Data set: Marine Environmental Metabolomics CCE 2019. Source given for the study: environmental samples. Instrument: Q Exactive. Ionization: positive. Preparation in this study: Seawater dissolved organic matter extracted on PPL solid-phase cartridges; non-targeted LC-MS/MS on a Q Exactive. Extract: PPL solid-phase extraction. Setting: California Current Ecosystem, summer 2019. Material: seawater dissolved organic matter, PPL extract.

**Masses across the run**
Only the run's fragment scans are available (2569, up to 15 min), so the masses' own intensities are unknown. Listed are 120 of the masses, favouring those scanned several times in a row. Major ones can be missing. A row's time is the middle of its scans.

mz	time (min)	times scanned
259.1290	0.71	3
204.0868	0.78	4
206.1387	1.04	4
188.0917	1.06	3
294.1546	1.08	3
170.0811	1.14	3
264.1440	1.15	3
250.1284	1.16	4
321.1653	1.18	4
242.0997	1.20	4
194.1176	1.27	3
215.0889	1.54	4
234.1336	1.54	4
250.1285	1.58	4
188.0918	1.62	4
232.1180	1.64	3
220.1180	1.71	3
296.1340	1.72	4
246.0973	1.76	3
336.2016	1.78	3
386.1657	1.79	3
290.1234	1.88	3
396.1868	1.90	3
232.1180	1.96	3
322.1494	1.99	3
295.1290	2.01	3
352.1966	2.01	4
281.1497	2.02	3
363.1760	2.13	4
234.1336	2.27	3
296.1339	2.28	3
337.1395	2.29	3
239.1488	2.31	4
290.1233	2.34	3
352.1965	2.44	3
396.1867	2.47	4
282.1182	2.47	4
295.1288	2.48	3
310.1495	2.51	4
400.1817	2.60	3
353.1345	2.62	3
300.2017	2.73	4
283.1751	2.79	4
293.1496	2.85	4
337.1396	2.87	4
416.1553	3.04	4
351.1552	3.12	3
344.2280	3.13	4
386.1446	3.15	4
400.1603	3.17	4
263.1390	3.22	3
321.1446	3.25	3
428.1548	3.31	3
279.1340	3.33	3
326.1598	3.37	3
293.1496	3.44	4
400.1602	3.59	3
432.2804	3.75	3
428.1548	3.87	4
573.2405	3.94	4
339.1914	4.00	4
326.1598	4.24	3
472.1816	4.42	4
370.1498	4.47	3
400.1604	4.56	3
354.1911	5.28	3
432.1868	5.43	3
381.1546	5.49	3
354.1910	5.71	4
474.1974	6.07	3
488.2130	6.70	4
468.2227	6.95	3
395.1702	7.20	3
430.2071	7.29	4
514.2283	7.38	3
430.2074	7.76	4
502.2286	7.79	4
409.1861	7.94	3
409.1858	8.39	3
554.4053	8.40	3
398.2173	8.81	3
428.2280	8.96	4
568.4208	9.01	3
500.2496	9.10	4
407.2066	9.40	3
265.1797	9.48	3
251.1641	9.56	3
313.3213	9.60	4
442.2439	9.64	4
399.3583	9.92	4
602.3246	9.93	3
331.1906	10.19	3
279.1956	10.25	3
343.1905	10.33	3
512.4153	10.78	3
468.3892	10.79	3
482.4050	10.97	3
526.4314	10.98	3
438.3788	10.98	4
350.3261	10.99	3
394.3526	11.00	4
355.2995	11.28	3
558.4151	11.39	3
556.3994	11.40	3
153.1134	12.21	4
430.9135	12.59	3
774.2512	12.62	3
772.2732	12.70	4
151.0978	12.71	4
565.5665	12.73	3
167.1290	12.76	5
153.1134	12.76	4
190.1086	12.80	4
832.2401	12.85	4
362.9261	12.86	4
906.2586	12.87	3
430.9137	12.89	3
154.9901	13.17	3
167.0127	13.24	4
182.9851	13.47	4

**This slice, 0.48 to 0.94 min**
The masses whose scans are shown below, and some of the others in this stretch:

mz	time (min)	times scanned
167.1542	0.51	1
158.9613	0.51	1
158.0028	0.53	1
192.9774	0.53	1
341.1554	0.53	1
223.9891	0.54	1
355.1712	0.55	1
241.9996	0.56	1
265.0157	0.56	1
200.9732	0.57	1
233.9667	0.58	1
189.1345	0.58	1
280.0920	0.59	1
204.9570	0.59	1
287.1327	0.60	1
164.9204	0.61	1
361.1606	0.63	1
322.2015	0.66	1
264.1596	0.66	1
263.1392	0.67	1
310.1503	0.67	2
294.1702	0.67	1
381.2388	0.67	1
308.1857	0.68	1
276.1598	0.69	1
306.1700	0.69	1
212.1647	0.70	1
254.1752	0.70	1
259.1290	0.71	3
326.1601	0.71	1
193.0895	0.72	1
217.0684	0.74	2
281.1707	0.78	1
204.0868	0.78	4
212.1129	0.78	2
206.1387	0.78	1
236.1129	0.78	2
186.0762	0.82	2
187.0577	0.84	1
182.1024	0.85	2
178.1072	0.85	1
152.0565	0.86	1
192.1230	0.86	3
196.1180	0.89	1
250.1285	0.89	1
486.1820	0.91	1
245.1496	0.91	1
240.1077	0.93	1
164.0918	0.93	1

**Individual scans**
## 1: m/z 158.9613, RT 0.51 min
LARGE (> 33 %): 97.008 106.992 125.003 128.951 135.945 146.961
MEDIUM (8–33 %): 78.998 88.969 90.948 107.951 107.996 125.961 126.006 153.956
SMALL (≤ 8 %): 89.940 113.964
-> Reads as salt cluster ion. (p = 0.97)

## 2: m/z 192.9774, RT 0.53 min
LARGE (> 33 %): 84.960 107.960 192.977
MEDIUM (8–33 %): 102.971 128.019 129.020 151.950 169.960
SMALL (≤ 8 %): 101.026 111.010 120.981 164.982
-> Probably not a sample metabolite as such: calcium adduct ion, CaC3H4N3O3Na+. (p = 0.76)

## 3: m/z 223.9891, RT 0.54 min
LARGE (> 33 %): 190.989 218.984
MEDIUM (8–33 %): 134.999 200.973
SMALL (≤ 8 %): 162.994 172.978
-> Reads as metal adduct ion. (p = 0.58)

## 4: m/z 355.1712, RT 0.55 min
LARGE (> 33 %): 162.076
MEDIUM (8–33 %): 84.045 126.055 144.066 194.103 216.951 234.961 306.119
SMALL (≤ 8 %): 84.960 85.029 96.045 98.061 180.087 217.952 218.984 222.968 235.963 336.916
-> [M+H]+ of C13H26N2O9; a weak lead is COC1OC(CO)C(OC2OC(CO)C(O)C(O)C2N)C(O)C1N or something close to it. (p = 0.51).
Fragment ions: 84.045 C4H6NO+; 85.029 C4H5O2+; 96.045 C5H6NO+; 98.061 C5H8NO+; 126.055 C6H8NO2+; 144.066 C6H10NO3+; 162.076 C6H12NO4+ loss of C7H15NO5; 180.087 C6H14NO5+ loss of C7H13NO4; 194.103 C7H16NO5+ loss of C6H11NO4; 306.119 C12H20NO8+
Structure candidates for C13H26N2O9 [M+H]+, most likely first: COC1OC(CO)C(OC2OC(CO)C(O)C(O)C2N)C(O)C1N: 0.11; not listed: 0.89

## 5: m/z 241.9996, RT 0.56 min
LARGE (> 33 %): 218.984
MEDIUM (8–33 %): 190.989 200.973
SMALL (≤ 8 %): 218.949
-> Reads as inorganic or metal-containing ion. (p = 0.80)

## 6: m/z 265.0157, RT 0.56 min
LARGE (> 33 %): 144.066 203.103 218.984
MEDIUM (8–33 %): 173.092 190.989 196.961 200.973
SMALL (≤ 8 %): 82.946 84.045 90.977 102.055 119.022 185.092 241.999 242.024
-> Unassigned.

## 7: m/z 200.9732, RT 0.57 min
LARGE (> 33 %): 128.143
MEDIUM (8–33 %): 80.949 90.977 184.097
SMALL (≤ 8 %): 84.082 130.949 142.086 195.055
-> Reads as inorganic or metal-containing ion. This scan alone may not settle the call. (p = 0.78)

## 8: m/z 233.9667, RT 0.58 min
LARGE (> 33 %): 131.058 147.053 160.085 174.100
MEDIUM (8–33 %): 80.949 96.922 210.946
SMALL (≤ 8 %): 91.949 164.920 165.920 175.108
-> Reads as inorganic or metal-containing ion. This scan alone may not settle the call. (p = 0.78)

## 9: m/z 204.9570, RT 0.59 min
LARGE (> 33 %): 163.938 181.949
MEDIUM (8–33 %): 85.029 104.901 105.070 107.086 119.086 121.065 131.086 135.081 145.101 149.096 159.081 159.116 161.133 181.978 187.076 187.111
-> Not annotated.

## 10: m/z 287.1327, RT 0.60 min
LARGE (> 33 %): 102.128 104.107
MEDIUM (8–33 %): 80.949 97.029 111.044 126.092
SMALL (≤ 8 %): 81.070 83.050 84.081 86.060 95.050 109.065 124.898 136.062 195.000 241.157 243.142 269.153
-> Small ions: 136.062 C5H6N5+, 111.044 C6H7O2+, 109.065 C7H9O+, 104.107 C5H14NO+, 97.029 C5H5O2+, 83.050 C5H7O+, 81.070 C6H9+.

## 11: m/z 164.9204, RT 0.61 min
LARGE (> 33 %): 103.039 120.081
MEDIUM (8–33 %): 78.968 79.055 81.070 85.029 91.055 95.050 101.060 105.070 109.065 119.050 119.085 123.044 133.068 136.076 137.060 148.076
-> Unassigned.

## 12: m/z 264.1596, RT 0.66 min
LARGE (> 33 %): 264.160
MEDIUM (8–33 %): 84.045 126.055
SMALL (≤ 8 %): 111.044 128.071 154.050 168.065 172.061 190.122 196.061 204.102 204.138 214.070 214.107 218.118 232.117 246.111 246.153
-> Ion formula probably C15H22NO3+. (p = 0.76).
Fragment ions: 84.045 C4H6NO+ loss of C11H16O2; 111.044 C6H7O2+ loss of C9H15NO; 126.055 C6H8NO2+ loss of C9H14O; 128.071 C6H10NO2+ loss of C9H12O; 154.050 C7H8NO3+ loss of C8H14; 168.065 C8H10NO3+ loss of C7H12; 190.122 C12H16NO+ loss of C3H6O2; 204.102 C12H14NO2+ loss of C3H8O; 204.138 C13H18NO+ loss of C2H4O2; 218.118 C13H16NO2+ loss of C2H6O; 264.160 C15H22NO3+ (precursor)

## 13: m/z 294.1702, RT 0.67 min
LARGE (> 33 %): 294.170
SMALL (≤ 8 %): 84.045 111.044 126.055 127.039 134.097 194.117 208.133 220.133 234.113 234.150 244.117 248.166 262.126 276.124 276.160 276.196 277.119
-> Ion formula probably C16H24NO4+. (p = 0.54).
Fragment ions: 84.045 C4H6NO+; 111.044 C6H7O2+ loss of C10H17NO2; 126.055 C6H8NO2+ loss of C10H16O2; 127.039 C6H7O3+ loss of C10H17NO; 134.097 C9H12N+ loss of C7H12O4; 194.117 C11H16NO2+ loss of C5H8O2; 234.113 C13H16NO3+ loss of C3H8O; 234.150 C14H20NO2+ loss of C2H4O2; 248.166 C15H22NO2+ loss of CH2O2; 276.160 C16H22NO3+ loss of H2O; 294.170 C16H24NO4+ (precursor)

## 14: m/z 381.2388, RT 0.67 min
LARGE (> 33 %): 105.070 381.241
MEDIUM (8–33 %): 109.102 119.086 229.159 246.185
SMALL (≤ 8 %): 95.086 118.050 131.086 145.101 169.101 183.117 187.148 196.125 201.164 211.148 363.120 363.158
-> Ion formula probably C20H33N2O5+. This ion alone may not settle the call. (p = 0.57).
Fragment ions: 95.086 C7H11+; 105.070 C8H9+; 109.102 C8H13+; 118.050 C4H8NO3+; 119.086 C9H11+; 131.086 C10H11+; 145.101 C11H13+; 169.101 C13H13+; 183.117 C14H15+; 187.148 C14H19+ loss of C6H14N2O5; 201.164 C15H21+ loss of C5H12N2O5; 229.159 C16H21O+ loss of C4H12N2O4; 246.185 C16H24NO+ loss of C4H9NO4; 381.241 C20H33N2O5+ (precursor)

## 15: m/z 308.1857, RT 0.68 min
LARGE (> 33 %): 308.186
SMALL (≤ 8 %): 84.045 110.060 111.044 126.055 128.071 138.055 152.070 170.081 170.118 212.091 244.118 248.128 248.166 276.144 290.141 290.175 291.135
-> Ion formula probably C17H26NO4+. This scan alone may not settle the call. (p = 0.83).
Fragment ions: 84.045 C4H6NO+; 110.060 C6H8NO+ loss of C11H18O3; 111.044 C6H7O2+ loss of C11H19NO2; 126.055 C6H8NO2+ loss of C11H18O2; 128.071 C6H10NO2+ loss of C11H16O2; 138.055 C7H8NO2+ loss of C10H18O2; 152.070 C8H10NO2+ loss of C9H16O2; 170.081 C8H12NO3+ loss of C9H14O; 170.118 C9H16NO2+ loss of C8H10O2; 248.128 C14H18NO3+ loss of C3H8O; 248.166 C15H22NO2+ loss of C2H4O2; 290.175 C17H24NO3+ loss of H2O; 308.186 C17H26NO4+ (precursor)

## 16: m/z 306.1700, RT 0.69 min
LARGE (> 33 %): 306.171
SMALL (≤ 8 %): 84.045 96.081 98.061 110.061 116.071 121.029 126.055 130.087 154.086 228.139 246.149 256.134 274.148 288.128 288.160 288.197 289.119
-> Ion formula probably C17H24NO4+. This scan alone may not settle the call. (p = 0.85).
Fragment ions: 84.045 C4H6NO+; 96.081 C6H10N+; 98.061 C5H8NO+; 110.061 C6H8NO+ loss of C11H16O3; 116.071 C5H10NO2+ loss of C12H14O2; 121.029 C7H5O2+ loss of C10H19NO2; 126.055 C6H8NO2+ loss of C11H16O2; 130.087 C6H12NO2+ loss of C11H12O2; 154.086 C8H12NO2+ loss of C9H12O2; 228.139 C15H18NO+ loss of C2H6O3; 246.149 C15H20NO2+ loss of C2H4O2; 256.134 C16H18NO2+; 288.160 C17H22NO3+ loss of H2O; 306.171 C17H24NO4+ (precursor)

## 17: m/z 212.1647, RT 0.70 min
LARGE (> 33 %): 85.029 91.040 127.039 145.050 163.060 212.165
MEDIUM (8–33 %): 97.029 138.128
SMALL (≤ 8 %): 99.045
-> Small ions: 138.128 C9H16N+, 99.045 C5H7O2+, 97.029 C5H5O2+, 85.029 C4H5O2+.

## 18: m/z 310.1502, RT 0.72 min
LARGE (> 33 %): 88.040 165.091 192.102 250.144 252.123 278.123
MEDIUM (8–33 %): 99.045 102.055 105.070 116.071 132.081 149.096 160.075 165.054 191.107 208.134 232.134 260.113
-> C12H24NO8+; most likely C12H23NO8 as [M+H]+. No structure assigned. This scan alone may not settle the call. (p = 0.73).
Fragment ions: 88.040 C3H6NO2+; 99.045 C5H7O2+; 102.055 C4H8NO2+; 105.070 C8H9+; 116.071 C5H10NO2+ loss of C7H14O6; 132.081 C9H10N+; 149.096 C10H13O+; 160.075 C10H10NO+; 165.054 C9H9O3+; 165.091 C10H13O2+; 192.102 C11H14NO2+; 260.113 C11H18NO6+; 278.123 C11H20NO7+ loss of CH4O

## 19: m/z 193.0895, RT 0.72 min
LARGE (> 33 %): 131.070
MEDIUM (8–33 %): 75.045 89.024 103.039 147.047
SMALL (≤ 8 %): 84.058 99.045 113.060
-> C8H17O3S+; most likely C8H17O3S as [M]+. No structure assigned. (p = 0.72).
Fragment ions: 75.045 C3H7O2+ loss of C5H10OS; 89.024 C3H5O3+ loss of C5H12S; 99.045 C5H7O2+; 103.039 C4H7O3+ loss of C4H10S; 113.060 C6H9O2+; 131.070 C6H11O3+ loss of C2H6S; 147.047 C6H11O2S+ loss of C2H6O
Structure candidates for C8H17O3S [M]+, most likely first: COC(=O)C(O)CCC[S+](C)C (in silico): 0.12; COC(=O)C(CC[S+](C)C)OC (in silico): 0.03; not listed: 0.85

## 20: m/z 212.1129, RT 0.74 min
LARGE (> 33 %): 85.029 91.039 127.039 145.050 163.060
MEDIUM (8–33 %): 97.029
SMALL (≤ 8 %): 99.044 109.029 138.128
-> [M+NH4]+ of C7H14O6; a weak lead is Methyl beta-galactoside, COC1OC(CO)C(O)C(O)C1O or something close to it. (p = 0.51). Class: Organooxygen compounds.
Fragment ions: 85.029 C4H5O2+; 91.039 C3H7O3+ loss of C4H11NO3; 97.029 C5H5O2+; 99.044 C5H7O2+; 109.029 C6H5O2+; 127.039 C6H7O3+; 145.050 C6H9O4+; 163.060 C6H11O5+

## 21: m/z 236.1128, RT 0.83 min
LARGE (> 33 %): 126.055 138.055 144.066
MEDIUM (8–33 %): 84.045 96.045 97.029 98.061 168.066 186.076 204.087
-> Likely Methyl 2-acetamido-2-deoxy-glucopyranoside, COC1OC(CO)C(O)C(O)C1NC(C)=O or a close isomer (C9H17NO6, [M+H]+). (p = 0.78). Class: Organooxygen compounds.
Fragment ions: 84.045 C4H6NO+ loss of C5H12O5; 96.045 C5H6NO+; 97.029 C5H5O2+; 98.061 C5H8NO+ loss of C4H10O5; 126.055 C6H8NO2+; 138.055 C7H8NO2+; 144.066 C6H10NO3+ loss of C3H8O3; 168.066 C8H10NO3+; 186.076 C8H12NO4+; 204.087 C8H14NO5+ loss of CH4O

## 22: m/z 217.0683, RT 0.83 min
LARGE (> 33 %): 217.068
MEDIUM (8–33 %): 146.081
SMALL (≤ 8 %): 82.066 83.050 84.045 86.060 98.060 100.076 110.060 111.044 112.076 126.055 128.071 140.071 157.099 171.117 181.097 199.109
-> Comes out with scan 20, and together they fit one molecule, C7H14O6, as [M+NH4]+ there and [M+Na]+ here. So this ion is probably C7H14NaO6+.

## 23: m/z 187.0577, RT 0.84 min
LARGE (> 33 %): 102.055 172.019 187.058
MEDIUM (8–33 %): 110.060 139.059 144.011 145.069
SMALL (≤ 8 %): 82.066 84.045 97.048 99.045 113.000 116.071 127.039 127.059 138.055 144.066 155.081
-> Ion formula C6H12NaO5+; adduct and structure open.

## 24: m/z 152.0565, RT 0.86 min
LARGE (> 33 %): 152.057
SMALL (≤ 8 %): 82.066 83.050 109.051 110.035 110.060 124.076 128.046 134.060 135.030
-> Ion formula C5H6N5O+; adduct and structure open.

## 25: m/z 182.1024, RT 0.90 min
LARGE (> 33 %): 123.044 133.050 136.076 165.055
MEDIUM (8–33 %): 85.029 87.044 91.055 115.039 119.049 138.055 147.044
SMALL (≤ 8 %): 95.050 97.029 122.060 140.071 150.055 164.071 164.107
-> C6H16NO5+; most likely C6H12O5 as [M+NH4]+. No structure assigned. Some main peaks are unassigned, so the spectrum may be mixed.

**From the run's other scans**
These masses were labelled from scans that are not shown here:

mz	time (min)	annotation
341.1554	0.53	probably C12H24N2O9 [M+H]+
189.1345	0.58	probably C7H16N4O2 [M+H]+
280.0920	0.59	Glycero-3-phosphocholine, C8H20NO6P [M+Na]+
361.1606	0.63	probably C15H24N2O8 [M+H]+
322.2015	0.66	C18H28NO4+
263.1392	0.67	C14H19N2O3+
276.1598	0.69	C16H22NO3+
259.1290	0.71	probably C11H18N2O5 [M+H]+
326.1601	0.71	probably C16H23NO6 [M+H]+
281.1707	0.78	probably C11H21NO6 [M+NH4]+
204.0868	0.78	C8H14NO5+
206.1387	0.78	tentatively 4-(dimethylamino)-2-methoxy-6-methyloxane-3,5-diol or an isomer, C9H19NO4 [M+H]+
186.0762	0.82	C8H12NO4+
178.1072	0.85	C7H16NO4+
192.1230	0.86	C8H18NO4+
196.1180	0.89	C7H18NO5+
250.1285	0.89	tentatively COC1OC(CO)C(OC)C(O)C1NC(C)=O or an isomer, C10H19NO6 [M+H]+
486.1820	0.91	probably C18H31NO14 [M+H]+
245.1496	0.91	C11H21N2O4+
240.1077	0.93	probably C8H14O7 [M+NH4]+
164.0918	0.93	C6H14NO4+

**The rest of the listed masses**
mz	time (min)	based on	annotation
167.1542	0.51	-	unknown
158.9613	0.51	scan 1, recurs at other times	probably a salt cluster ion (perhaps background, or a peak's tail)
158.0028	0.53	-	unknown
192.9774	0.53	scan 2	probably a calcium adduct ion
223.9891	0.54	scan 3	probably a metal adduct ion
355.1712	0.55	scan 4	tentatively COC1OC(CO)C(OC2OC(CO)C(O)C(O)C2N)C(O)C1N or an isomer, C13H26N2O9 [M+H]+
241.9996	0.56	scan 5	probably an inorganic or metal-containing ion
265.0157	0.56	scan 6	unknown
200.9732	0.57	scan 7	probably an inorganic or metal-containing ion
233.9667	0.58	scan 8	probably an inorganic or metal-containing ion
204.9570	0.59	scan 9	unknown
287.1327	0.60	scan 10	unknown
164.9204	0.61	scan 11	unknown
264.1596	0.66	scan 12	tentatively C15H22NO3+
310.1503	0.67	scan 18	probably C12H23NO8 [M+H]+
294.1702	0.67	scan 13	tentatively C16H24NO4+
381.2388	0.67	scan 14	tentatively C20H33N2O5+
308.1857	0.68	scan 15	tentatively C17H26NO4+
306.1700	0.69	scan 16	tentatively C17H24NO4+
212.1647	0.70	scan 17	unknown
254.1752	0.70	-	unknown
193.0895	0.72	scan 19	probably C8H17O3S [M]+
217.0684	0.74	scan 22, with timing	probably [M+Na]+ of the molecule that gives 212.1129 (tentatively Methyl beta-galactoside or an isomer)
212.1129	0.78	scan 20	tentatively Methyl beta-galactoside or an isomer, C7H14O6 [M+NH4]+
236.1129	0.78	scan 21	likely Methyl 2-acetamido-2-deoxy-glucopyranoside or an isomer, C9H17NO6 [M+H]+
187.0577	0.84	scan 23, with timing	probably [M+Na]+ of the molecule that gives 182.1024 (C6H12O5)
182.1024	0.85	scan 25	probably C6H12O5 [M+NH4]+ (the spectrum may be mixed)
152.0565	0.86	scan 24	probably C5H6N5O+

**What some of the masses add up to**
- At 0.78 min, 2 masses probably come from one molecule, tentatively Methyl beta-galactoside or an isomer (C7H14O6): 212.1129 [M+NH4]+ and 217.0684 [M+Na]+.
- At 0.85 min, 2 masses probably come from one molecule, C6H12O5: 182.1024 [M+NH4]+ and 187.0577 [M+Na]+.